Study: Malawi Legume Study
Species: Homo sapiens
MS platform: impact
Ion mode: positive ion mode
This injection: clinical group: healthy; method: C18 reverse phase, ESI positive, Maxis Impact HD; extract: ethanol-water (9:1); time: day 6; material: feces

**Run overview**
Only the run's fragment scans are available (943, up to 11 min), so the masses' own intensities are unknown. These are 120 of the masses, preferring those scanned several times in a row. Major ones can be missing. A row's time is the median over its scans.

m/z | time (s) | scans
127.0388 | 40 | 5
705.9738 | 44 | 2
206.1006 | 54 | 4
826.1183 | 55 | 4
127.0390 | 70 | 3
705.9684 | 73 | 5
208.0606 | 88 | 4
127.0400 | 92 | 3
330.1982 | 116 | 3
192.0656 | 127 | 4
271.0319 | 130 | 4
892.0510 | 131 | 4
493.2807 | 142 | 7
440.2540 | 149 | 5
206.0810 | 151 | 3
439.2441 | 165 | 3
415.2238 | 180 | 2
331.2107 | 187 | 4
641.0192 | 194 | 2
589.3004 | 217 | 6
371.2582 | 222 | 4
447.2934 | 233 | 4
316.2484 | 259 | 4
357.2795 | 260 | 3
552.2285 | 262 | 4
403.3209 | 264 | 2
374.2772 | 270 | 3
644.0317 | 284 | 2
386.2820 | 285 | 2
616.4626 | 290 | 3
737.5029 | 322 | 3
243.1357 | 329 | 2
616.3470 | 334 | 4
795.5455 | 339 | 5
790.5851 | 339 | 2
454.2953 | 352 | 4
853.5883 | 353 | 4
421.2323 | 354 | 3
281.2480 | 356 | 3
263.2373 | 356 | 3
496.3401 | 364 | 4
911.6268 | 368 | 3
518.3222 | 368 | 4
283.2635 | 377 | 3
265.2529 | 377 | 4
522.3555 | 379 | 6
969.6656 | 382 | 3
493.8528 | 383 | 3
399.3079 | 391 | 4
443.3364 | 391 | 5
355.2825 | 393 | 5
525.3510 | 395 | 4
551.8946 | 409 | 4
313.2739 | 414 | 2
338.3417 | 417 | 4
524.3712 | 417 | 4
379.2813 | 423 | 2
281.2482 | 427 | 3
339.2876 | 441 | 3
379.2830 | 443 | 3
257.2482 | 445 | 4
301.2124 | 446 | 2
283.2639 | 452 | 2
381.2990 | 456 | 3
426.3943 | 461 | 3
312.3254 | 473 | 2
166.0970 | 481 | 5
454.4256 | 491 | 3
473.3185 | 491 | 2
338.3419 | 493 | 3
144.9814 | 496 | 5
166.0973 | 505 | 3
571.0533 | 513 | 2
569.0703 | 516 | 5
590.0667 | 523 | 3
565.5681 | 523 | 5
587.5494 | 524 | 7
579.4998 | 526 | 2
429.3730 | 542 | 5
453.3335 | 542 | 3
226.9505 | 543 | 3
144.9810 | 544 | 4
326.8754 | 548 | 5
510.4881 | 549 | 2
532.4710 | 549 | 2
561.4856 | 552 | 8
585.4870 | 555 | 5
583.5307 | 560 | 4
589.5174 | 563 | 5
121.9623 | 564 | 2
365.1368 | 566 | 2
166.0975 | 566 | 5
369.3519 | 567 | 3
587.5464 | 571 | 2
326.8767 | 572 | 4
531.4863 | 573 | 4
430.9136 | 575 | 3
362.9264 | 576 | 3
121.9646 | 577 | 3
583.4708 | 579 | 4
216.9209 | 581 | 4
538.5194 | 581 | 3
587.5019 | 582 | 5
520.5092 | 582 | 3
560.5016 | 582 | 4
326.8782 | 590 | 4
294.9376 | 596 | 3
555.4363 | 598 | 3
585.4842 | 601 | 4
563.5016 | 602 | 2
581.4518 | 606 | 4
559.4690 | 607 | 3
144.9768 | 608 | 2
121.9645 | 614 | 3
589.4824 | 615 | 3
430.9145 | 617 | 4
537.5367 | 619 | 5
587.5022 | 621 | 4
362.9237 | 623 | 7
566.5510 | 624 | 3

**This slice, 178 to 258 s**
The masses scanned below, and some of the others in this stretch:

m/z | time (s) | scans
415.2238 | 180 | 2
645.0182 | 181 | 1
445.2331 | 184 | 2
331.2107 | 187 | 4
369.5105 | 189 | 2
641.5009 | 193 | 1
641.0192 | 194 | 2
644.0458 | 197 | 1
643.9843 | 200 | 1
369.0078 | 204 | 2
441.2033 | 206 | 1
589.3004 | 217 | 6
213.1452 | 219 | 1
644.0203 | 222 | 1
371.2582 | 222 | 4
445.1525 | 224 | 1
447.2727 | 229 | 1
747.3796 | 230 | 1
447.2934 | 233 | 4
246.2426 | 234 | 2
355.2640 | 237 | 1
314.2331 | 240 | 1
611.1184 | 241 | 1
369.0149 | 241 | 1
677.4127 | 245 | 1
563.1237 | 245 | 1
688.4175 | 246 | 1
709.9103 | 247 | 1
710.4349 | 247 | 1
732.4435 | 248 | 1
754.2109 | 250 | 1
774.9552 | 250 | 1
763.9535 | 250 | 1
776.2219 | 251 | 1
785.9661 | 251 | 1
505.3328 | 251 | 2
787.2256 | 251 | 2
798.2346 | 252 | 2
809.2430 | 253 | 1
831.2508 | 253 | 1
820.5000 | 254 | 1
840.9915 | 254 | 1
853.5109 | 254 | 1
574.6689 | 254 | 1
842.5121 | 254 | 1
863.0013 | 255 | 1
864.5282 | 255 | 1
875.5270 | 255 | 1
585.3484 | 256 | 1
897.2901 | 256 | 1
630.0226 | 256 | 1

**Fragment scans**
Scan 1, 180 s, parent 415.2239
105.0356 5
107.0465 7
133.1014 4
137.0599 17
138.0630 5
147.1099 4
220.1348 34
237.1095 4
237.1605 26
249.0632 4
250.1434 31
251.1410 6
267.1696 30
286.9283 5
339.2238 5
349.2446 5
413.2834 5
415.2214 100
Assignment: Best ion formula, uncertain: C23H31N2O5+. A better scan would help confirm this. (p = 0.73).
Peak assignments:
415.2214 = precursor
267.1696 = C14H23N2O3+
251.1410 = C18H19O+
250.1434 = C14H20NO3+
237.1605 = C13H21N2O2+
220.1348 = C13H18NO2+
137.0599 = C8H9O2+
133.1014 = C10H13+

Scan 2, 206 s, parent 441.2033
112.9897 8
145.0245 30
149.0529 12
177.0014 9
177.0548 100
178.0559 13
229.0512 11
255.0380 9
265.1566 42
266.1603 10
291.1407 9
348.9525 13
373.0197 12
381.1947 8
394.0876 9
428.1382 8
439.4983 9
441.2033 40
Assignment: [M+H]+ of C24H28N2O6; probably Diferuloyl putrescine, COc1cc(C=CC(=O)NCCCCNC(=O)C=Cc2ccc(O)c(OC)c2)ccc1O or a near isomer. (p = 0.74).
Ranked candidates for C24H28N2O6 [M+H]+:
Diferuloyl putrescine, COc1cc(C=CC(=O)NCCCCNC(=O)C=Cc2ccc(O)c(OC)c2)ccc1O, p=0.45
COc1ccc(C=CC(=O)NCCCCNC(=O)C=Cc2ccc(OC)c(O)c2)cc1O, p=0.10
COc1cc(C=CC(=O)NCCCCNC(=O)C=Cc2cccc(O)c2OC)ccc1O, p=0.03
something else, p=0.42
Peak assignments:
441.2033 = precursor
255.0380 = C13H7N2O4+
177.0548 = C10H9O3+
145.0245 = C4H5N2O4+

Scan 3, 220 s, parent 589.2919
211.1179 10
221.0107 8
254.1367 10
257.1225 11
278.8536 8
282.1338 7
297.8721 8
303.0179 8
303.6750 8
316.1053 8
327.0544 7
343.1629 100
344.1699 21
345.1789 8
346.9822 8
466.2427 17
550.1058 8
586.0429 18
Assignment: Best ion formula, uncertain: C33H39N4O6+. What was isolated is the M+2 isotope of that ion. (p = 0.71)

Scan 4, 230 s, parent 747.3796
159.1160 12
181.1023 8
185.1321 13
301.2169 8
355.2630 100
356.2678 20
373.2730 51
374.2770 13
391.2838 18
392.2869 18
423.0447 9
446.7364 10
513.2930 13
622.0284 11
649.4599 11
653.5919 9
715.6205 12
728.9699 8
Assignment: Best ion formula, uncertain: C36H59O16+. (p = 0.80). Class: Steroids and steroid derivatives.
Peak assignments:
513.2930 = C23H45O12+
391.2838 = C24H39O4+
373.2730 = C24H37O3+
355.2630 = C24H35O2+
301.2169 = C20H29O2+
185.1321 = C14H17+
181.1023 = C14H13+
159.1160 = C12H15+

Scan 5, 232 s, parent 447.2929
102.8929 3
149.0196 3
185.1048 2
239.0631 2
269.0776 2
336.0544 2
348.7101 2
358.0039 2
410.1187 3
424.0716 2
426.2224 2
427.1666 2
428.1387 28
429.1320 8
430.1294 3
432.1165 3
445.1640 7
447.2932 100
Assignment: Best ion formula, uncertain: C21H44NaO8+. Another ion of the same compound would help confirm this.

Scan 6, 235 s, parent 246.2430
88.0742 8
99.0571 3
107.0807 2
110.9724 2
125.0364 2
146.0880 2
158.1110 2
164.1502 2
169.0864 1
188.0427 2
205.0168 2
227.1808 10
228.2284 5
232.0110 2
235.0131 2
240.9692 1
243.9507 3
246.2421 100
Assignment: Best ion formula, uncertain: C14H32NO2+.

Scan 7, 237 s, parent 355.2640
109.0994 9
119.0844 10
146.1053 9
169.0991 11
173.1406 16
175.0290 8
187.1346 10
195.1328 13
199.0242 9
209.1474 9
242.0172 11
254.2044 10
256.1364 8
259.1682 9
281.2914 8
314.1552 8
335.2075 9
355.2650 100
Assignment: Best ion formula, uncertain: C24H35O2+.

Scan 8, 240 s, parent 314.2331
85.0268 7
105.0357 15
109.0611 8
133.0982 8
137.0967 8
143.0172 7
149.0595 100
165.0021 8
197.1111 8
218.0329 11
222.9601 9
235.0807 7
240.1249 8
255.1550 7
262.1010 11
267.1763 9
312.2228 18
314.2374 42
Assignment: Best ion formula, uncertain: C17H32NO4+. (p = 0.53).
Peak assignments:
149.0595 = C9H9O2+
137.0967 = C9H13O+

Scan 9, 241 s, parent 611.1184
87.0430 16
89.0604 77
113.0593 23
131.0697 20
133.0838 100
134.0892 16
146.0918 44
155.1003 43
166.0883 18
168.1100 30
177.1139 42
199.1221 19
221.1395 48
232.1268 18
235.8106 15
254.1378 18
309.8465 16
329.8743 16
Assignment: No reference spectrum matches. Formula: undetermined. Small ions: 89.0604 C4H9O2+, 87.0430 C4H7O2+. Often a marker: 89.0604 (polyethylene glycol unit); isomers are possible.

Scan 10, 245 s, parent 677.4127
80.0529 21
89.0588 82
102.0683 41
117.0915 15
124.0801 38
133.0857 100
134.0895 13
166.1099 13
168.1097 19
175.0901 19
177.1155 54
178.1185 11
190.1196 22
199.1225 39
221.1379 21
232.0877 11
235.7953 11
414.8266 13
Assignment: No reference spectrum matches. Formula: undetermined. Small ions: 89.0588 C4H9O2+. Often a marker: 89.0588 (polyethylene glycol unit); isomers are possible.

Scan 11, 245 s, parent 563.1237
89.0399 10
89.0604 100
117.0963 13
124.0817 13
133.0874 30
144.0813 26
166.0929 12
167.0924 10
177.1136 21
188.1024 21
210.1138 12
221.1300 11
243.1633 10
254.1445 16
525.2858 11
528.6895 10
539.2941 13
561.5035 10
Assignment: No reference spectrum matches. Formula: undetermined. Small ions: 144.0813 C10H10N+, 89.0604 C4H9O2+. Often a marker: 89.0604 (polyethylene glycol unit); isomers are possible.

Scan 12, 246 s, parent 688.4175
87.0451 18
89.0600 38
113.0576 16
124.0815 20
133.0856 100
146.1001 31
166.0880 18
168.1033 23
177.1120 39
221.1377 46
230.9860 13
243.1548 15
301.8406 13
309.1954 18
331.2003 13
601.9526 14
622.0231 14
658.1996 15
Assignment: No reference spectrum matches. Formula: undetermined. Small ions: 89.0600 C4H9O2+, 87.0451 C4H7O2+. Often a marker: 89.0600 (polyethylene glycol unit); isomers are possible.

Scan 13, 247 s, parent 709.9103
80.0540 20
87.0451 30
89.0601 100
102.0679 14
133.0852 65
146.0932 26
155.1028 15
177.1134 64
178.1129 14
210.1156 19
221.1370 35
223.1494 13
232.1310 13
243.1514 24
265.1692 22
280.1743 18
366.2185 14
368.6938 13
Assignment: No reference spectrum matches. Formula: undetermined. Small ions: 89.0601 C4H9O2+, 87.0451 C4H7O2+. Often a marker: 89.0601 (polyethylene glycol unit); isomers are possible.

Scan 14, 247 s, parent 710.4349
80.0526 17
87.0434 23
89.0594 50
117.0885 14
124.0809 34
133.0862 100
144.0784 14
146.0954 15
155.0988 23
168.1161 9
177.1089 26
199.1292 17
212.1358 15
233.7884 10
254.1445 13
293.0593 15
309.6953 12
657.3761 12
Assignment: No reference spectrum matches. Formula: undetermined. Small ions: 89.0594 C4H9O2+, 87.0434 C4H7O2+. Often a marker: 89.0594 (polyethylene glycol unit); isomers are possible.

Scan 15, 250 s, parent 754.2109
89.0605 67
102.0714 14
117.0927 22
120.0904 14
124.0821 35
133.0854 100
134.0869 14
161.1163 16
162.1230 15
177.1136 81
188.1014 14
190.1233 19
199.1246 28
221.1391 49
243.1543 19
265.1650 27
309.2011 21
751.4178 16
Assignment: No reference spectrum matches. Formula: undetermined. Small ions: 162.1230 C6H16N3O2+, 89.0605 C4H9O2+. Often a marker: 89.0605 (polyethylene glycol unit); isomers are possible.

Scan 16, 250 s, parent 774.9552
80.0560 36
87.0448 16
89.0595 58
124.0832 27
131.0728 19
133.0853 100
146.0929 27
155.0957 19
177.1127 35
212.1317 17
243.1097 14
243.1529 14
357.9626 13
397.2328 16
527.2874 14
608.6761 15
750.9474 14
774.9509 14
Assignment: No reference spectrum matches. Formula: undetermined. Small ions: 89.0595 C4H9O2+, 87.0448 C4H7O2+. Often a marker: 89.0595 (polyethylene glycol unit); isomers are possible.

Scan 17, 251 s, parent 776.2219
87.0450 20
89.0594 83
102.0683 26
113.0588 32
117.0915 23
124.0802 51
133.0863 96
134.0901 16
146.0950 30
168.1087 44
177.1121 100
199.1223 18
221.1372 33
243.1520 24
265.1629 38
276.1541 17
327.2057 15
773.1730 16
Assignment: Best ion formula, uncertain: C32H42NO21+. A better scan would help confirm this. (p = 0.69).
Peak assignments:
265.1629 = C12H25O6+
221.1372 = C10H21O5+
177.1121 = C8H17O4+
133.0863 = C6H13O3+
117.0915 = C6H13O2+
113.0588 = C6H9O2+
89.0594 = C4H9O2+
87.0450 = C4H7O2+

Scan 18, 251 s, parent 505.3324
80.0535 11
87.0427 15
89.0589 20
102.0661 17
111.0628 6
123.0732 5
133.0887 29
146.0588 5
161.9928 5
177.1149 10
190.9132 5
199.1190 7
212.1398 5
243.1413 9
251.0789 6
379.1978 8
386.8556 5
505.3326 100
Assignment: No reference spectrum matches. Formula: undetermined. Small ions: 89.0589 C4H9O2+. Often a marker: 89.0589 (polyethylene glycol unit); isomers are possible.

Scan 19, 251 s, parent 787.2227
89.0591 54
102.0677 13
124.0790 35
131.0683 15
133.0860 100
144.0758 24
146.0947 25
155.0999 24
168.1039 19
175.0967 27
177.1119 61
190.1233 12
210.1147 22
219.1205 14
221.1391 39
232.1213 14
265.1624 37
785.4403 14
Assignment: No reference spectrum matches. Formula: undetermined. Small ions: 144.0758 C5H10N3O2+, 89.0591 C4H9O2+. Often a marker: 89.0591 (polyethylene glycol unit); isomers are possible.

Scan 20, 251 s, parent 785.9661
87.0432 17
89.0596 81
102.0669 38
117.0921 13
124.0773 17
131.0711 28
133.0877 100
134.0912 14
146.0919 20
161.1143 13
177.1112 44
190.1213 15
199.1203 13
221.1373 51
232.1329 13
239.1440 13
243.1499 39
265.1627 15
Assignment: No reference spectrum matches. Formula: undetermined. Small ions: 117.0921 C6H13O2+, 89.0596 C4H9O2+, 87.0432 C4H7O2+. Often a marker: 89.0596 (polyethylene glycol unit); isomers are possible.

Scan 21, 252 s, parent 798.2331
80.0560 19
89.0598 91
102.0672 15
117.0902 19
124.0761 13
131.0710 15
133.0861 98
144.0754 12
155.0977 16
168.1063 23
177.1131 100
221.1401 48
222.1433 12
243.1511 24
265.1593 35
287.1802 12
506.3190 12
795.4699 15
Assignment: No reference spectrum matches. Formula: undetermined. Small ions: 144.0754 C5H10N3O2+, 89.0598 C4H9O2+. Often a marker: 89.0598 (polyethylene glycol unit); isomers are possible.

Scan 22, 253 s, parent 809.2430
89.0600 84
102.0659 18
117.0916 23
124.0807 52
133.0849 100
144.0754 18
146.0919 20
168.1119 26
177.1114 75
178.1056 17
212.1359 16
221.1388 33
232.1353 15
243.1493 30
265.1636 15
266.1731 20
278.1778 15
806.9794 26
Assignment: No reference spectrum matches. Formula: undetermined. Small ions: 144.0754 C5H10N3O2+, 117.0916 C6H13O2+, 89.0600 C4H9O2+. Often a marker: 89.0600 (polyethylene glycol unit); isomers are possible.

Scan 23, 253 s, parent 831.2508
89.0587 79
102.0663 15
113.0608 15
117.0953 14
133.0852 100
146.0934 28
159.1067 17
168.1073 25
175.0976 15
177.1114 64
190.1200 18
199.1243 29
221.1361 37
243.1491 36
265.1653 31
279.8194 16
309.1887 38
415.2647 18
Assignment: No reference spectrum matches. Formula: undetermined. Small ions: 113.0608 C6H9O2+, 89.0587 C4H9O2+. Often a marker: 89.0587 (polyethylene glycol unit); isomers are possible.

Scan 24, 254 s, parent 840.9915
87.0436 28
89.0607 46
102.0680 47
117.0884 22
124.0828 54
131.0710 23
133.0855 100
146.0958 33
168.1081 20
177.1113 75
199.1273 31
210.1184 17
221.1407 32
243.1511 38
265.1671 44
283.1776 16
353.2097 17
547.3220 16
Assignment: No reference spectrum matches. Formula: undetermined. Small ions: 89.0607 C4H9O2+, 87.0436 C4H7O2+. Often a marker: 89.0607 (polyethylene glycol unit); isomers are possible.

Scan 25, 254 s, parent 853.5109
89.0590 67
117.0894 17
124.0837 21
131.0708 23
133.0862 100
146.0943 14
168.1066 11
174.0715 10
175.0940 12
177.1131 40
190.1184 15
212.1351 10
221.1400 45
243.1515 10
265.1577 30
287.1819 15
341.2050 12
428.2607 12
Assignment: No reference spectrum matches. Formula: undetermined. Small ions: 131.0708 C6H11O3+, 89.0590 C4H9O2+. Often a marker: 89.0590 (polyethylene glycol unit); isomers are possible.

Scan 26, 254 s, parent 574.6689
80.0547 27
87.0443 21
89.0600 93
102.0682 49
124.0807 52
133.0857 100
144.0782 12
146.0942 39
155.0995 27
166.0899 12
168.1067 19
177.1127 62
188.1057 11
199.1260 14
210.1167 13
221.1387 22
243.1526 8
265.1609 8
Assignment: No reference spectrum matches. Formula: undetermined. Small ions: 89.0600 C4H9O2+, 87.0443 C4H7O2+. Often a marker: 89.0600 (polyethylene glycol unit); isomers are possible.

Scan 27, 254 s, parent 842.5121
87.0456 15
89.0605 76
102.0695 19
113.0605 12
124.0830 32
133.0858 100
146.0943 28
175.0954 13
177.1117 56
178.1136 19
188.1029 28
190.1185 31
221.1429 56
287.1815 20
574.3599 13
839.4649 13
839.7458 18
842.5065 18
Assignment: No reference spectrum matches. Formula: undetermined. Small ions: 113.0605 C6H9O2+, 89.0605 C4H9O2+. Often a marker: 89.0605 (polyethylene glycol unit); isomers are possible.

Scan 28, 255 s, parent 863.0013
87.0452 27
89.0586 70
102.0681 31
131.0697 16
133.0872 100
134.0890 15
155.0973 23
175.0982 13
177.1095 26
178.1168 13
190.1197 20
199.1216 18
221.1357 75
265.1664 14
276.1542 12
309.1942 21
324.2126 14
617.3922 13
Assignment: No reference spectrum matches. Formula: undetermined. Small ions: 89.0586 C4H9O2+, 87.0452 C4H7O2+. Often a marker: 89.0586 (polyethylene glycol unit); isomers are possible.

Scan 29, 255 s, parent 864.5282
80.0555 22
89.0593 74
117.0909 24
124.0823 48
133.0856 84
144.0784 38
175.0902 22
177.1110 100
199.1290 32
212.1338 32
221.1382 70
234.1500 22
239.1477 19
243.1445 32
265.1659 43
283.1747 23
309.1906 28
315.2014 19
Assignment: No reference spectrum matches. Formula: undetermined. Small ions: 89.0593 C4H9O2+. Often a marker: 89.0593 (polyethylene glycol unit); isomers are possible.

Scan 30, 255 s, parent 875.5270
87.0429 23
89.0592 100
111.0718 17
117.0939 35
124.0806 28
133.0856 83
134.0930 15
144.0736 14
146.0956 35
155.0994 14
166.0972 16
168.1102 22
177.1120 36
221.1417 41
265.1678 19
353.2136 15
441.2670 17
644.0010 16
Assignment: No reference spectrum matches. Formula: undetermined. Small ions: 89.0592 C4H9O2+, 87.0429 C4H7O2+. Often a marker: 89.0592 (polyethylene glycol unit); isomers are possible.

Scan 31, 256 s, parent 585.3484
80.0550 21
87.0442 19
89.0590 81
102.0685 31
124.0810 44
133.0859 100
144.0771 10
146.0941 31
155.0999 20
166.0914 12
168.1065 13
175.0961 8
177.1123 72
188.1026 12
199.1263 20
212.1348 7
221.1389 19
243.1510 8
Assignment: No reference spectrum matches. Formula: undetermined. Small ions: 89.0590 C4H9O2+, 87.0442 C4H7O2+. Often a marker: 89.0590 (polyethylene glycol unit); isomers are possible.

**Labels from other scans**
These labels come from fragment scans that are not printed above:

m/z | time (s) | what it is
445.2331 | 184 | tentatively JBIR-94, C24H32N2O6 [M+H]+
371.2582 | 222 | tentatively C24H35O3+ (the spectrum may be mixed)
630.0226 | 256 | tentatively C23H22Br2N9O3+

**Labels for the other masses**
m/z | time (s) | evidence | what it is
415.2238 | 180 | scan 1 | tentatively C23H31N2O5+
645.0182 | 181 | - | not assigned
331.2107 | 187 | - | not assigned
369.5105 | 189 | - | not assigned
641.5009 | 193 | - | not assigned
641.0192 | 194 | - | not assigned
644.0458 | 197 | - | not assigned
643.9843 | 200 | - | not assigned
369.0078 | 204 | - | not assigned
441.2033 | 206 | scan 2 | likely Diferuloyl putrescine or an isomer, C24H28N2O6 [M+H]+
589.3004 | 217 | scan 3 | perhaps an isotope peak of C33H39N4O6+
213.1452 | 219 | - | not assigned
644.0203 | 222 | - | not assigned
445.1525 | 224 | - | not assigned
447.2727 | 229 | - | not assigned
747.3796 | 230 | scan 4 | tentatively C36H59O16+
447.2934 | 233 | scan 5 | tentatively C21H44NaO8+
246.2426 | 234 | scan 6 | tentatively C14H32NO2+
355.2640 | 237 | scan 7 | tentatively C24H35O2+
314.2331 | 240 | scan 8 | tentatively C17H32NO4+
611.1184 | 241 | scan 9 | not assigned
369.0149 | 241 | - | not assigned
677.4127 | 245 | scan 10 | not assigned
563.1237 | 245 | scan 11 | not assigned
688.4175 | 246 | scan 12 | not assigned
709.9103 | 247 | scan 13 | not assigned
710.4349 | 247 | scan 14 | not assigned
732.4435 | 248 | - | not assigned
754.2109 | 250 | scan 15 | not assigned
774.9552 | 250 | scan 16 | not assigned
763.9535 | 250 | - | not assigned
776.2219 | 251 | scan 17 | tentatively C32H42NO21+
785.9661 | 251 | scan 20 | not assigned
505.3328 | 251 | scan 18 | not assigned
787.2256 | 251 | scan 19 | not assigned
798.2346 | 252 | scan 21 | not assigned
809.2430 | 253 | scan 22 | not assigned
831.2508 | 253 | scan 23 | not assigned
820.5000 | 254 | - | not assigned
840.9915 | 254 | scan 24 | not assigned
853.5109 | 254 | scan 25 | not assigned
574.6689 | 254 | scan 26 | not assigned
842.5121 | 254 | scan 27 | not assigned
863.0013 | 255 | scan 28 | not assigned
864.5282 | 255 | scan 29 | not assigned
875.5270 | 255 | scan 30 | not assigned
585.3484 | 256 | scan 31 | not assigned
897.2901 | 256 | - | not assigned